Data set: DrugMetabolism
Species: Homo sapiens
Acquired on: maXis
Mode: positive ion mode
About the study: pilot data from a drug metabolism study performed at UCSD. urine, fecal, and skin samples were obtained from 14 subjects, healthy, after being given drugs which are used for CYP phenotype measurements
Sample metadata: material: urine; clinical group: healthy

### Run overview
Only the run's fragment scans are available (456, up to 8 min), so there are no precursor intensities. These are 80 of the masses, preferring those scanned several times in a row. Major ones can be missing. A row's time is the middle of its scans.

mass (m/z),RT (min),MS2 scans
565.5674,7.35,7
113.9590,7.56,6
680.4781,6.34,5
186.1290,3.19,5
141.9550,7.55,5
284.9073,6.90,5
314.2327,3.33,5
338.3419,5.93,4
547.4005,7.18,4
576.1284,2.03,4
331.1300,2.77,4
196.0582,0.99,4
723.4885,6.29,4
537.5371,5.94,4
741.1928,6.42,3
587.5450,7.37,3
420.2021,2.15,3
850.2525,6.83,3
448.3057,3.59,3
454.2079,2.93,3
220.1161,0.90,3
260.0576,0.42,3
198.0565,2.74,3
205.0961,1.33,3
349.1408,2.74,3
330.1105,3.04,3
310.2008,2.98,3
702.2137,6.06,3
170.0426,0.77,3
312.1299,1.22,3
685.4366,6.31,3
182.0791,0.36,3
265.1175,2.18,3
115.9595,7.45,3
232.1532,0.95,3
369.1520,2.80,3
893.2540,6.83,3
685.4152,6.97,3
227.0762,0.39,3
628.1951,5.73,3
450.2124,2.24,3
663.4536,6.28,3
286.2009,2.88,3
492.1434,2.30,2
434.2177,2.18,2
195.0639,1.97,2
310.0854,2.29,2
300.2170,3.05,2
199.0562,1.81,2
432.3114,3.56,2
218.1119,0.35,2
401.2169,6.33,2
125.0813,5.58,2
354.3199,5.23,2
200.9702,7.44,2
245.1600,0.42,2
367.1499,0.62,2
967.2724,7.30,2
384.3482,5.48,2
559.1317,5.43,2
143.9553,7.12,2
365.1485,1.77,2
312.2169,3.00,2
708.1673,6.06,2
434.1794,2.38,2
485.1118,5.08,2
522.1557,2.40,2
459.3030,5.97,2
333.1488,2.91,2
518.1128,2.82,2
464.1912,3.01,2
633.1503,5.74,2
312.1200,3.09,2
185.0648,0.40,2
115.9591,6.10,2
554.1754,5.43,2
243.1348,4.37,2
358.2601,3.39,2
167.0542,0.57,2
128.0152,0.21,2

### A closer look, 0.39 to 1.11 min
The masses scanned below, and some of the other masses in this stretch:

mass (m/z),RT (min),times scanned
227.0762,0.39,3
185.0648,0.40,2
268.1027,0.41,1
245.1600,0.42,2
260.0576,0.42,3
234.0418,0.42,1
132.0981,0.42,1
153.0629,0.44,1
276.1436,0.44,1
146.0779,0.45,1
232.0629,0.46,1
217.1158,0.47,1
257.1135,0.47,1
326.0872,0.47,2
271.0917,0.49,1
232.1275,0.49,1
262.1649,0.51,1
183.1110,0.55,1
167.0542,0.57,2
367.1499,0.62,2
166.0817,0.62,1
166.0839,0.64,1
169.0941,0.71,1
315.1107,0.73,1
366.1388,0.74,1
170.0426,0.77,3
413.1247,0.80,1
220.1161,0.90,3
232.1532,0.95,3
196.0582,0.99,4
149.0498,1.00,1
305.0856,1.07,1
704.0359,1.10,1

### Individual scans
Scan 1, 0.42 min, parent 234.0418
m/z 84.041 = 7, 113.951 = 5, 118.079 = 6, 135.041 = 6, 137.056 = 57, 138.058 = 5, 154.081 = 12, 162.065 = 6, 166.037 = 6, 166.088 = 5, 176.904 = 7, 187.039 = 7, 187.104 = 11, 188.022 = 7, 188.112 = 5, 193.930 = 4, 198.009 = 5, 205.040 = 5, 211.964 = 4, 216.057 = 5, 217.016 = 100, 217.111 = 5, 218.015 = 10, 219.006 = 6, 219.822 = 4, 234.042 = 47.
Ion formula C8H12NO5S+; adduct and structure open. Confidence 0.96. Likely class: Organic sulfuric acids and derivatives. This scan alone may not settle the call.
Fragment ions:
  234.042 C8H12NO5S+ precursor
  217.016 C8H9O5S+ (NH3 lost)

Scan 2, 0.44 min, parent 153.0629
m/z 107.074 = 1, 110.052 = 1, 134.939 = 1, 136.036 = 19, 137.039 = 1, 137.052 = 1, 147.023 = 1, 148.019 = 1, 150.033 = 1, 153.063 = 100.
Best ion formula, uncertain: C5H10N2NaO2+. This scan alone may not settle the call. Confidence 0.79.
Fragment ions:
  153.063 C5H10N2NaO2+ precursor
  136.036 C5H7NNaO2+ (NH3 lost)

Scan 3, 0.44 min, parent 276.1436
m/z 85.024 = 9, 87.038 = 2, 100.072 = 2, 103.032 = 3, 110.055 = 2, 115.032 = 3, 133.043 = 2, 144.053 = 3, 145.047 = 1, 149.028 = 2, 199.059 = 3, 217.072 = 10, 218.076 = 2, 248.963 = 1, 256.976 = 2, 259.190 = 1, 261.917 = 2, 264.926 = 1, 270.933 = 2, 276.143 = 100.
Best ion formula, uncertain: C12H22NO6+.

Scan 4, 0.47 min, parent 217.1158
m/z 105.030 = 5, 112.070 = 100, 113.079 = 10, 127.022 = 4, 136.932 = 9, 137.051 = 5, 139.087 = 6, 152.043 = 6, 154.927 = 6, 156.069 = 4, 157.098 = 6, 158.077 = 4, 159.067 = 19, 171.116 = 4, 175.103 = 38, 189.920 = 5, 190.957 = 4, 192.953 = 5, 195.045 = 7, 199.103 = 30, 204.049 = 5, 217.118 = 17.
Best ion formula, uncertain: C9H17N2O4+. This scan alone may not settle the call. Much of the strong signal is not assigned to this ion.

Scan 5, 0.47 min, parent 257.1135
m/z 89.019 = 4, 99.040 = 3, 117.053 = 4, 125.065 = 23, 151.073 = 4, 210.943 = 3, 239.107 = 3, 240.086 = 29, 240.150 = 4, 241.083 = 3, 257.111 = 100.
Ion C11H17N2O5+, likely [M+H]+ of C11H16N2O5; structure open.

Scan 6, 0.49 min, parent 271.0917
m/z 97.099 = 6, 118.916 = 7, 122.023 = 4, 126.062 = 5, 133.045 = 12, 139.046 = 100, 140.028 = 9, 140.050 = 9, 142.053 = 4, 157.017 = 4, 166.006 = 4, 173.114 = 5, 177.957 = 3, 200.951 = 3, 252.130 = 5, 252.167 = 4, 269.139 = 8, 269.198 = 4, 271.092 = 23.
Ion C11H15N2O6+, likely [M+H]+ of C11H14N2O6; structure open. This scan alone may not settle the call. Confidence 0.80.
Possible structures for C11H14N2O6 [M+H]+ (probability):
  1 Beta-ribofuranosylpyridin-4-one 3-carboxamide, NC(=O)c1cn(C2OC(CO)C(O)C2O)ccc1=O (13%)
  NC(=O)c1cccn(C2OC(CO)C(O)C2O)c1=O (5%)
  something else (82%)
Fragment ions:
  271.092 C11H15N2O6+ precursor
  97.099 C7H13+

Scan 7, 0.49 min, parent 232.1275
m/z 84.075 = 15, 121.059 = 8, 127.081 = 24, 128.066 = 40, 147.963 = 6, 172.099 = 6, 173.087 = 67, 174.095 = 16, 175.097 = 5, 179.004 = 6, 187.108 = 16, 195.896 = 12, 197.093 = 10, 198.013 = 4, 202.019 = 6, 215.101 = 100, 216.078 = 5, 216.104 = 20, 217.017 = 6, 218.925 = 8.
Tentatively N-acetylhomocitrulline, CC(=O)NC(CCCCNC(N)=O)C(=O)O (C9H17N3O4, [M+H]+).

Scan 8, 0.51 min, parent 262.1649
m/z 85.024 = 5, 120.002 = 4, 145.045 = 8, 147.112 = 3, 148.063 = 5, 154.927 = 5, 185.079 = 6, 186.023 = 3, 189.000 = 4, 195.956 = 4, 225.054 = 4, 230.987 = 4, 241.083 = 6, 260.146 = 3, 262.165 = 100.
Best ion formula, uncertain: C12H24NO5+. This scan alone may not settle the call.

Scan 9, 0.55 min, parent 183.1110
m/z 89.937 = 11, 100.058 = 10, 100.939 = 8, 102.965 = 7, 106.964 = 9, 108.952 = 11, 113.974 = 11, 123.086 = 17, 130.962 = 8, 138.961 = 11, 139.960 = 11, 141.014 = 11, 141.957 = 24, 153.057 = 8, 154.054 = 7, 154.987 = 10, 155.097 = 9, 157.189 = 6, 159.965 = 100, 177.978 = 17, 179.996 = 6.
Ion formula C9H15N2O2+; adduct and structure open. This scan alone may not settle the call. Much of the strong signal is not assigned to this ion.

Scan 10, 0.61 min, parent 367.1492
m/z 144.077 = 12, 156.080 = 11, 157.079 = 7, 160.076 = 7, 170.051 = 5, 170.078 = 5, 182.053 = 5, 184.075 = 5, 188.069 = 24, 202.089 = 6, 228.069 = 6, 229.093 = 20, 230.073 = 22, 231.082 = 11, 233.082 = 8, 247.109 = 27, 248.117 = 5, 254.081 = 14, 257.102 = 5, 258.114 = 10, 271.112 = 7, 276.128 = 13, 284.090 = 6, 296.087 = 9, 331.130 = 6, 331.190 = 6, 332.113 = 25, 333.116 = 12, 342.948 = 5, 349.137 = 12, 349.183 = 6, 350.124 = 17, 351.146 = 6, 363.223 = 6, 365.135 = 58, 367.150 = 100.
Ion formula C17H23N2O7+; adduct and structure open. This scan alone may not settle the call. Confidence 0.94.
Fragment ions:
  367.150 C17H23N2O7+ precursor
  350.124 C17H20NO7+ (NH3 lost)
  349.137 C17H21N2O6+ (H2O lost)
  332.113 C17H18NO6+ (H2O + NH3 lost)
  331.130 C17H19N2O5+ (2 H2O lost)
  284.090 C16H14NO4+
  257.102 C12H17O6+
  254.081 C15H12NO3+
  247.109 C13H15N2O3+
  188.069 C11H10NO2+
  184.075 C12H10NO+
  160.076 C10H10NO+
  156.080 C11H10N+

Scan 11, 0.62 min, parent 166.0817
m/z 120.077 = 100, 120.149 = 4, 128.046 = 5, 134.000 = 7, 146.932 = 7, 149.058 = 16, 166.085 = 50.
Ranked ion formulas (unconfirmed): C4H12N3O4+ 0.86. Top candidate: [M+H]+ of C4H11N3O4. Losses from the precursor: CH2O2 to 120.077.

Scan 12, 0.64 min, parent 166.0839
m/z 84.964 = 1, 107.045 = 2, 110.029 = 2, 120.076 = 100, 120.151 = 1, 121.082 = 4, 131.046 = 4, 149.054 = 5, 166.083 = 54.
Ranked ion formulas (unconfirmed): C7H13NNaO2+ 0.13.

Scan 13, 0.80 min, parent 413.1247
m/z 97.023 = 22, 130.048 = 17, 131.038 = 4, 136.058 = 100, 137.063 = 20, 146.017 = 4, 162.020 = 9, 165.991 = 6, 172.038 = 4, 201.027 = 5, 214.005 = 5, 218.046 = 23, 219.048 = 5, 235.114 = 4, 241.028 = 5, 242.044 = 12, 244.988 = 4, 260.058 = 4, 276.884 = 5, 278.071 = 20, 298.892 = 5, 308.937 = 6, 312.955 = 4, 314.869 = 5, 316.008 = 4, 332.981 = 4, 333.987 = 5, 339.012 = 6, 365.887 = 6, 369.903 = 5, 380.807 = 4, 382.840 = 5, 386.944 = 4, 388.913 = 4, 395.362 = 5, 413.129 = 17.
Ion C15H21N6O6S+, likely [M+H]+ of C15H20N6O6S; structure open. Confidence 0.90. Likely class: 5'-deoxyribonucleosides. This scan alone may not settle the call.
Possible structures for C15H20N6O6S [M+H]+ (probability):
  CC(=O)NC(CSCC1OC(n2cnc3c(N)ncnc32)C(O)C1O)C(=O)O (in silico) (19%)
  something else (81%)
Fragment ions:
  241.028 C9H9N2O4S+
  162.020 C5H8NO3S+

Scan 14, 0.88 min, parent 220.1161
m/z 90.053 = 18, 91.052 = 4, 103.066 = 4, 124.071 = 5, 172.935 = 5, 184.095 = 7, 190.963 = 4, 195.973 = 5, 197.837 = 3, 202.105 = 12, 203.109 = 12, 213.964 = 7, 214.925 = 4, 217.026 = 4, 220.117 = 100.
Ion C9H18NO5+, likely [M+H]+ of C9H17NO5; structure open.

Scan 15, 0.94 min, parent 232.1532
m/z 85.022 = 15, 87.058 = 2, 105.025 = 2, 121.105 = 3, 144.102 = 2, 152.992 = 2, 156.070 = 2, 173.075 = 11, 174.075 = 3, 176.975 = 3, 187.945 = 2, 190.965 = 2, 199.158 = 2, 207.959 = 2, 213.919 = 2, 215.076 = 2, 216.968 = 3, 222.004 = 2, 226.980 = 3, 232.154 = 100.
Ion formula C11H22NO4+; adduct and structure open. This scan alone may not settle the call.

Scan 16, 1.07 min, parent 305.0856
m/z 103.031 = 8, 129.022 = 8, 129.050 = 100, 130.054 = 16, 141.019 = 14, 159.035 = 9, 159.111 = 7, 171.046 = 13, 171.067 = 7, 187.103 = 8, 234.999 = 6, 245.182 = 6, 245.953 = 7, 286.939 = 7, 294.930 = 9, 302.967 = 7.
Ion formula C12H17O9+; adduct and structure open. This scan alone may not settle the call. Much of the strong signal is not assigned to this ion.

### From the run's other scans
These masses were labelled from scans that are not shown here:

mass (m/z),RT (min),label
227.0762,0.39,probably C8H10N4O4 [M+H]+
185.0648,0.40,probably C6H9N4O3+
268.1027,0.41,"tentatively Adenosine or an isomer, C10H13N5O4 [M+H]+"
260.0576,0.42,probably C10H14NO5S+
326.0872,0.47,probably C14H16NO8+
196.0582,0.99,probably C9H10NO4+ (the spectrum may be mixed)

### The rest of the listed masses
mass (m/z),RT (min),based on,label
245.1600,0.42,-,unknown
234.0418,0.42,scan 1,probably C8H12NO5S+
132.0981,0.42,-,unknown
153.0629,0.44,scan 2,tentatively C5H10N2NaO2+
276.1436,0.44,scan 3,tentatively C12H22NO6+
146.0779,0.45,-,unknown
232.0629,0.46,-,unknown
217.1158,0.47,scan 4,tentatively C9H17N2O4+ (the spectrum may be mixed)
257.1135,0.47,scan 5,probably C11H16N2O5 [M+H]+
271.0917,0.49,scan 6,probably C11H14N2O6 [M+H]+
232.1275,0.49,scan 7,"tentatively N-acetylhomocitrulline, C9H17N3O4 [M+H]+"
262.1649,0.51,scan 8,tentatively C12H24NO5+
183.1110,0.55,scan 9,probably C9H15N2O2+ (the spectrum may be mixed)
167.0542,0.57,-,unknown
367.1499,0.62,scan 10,probably C17H23N2O7+
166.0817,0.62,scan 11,unknown
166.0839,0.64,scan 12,unknown
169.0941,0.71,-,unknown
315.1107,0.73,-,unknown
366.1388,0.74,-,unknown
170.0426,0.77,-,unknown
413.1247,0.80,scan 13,probably C15H20N6O6S [M+H]+
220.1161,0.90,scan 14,probably C9H17NO5 [M+H]+
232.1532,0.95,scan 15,probably C11H22NO4+
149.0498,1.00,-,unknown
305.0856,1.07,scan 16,probably C12H17O9+ (the spectrum may be mixed)
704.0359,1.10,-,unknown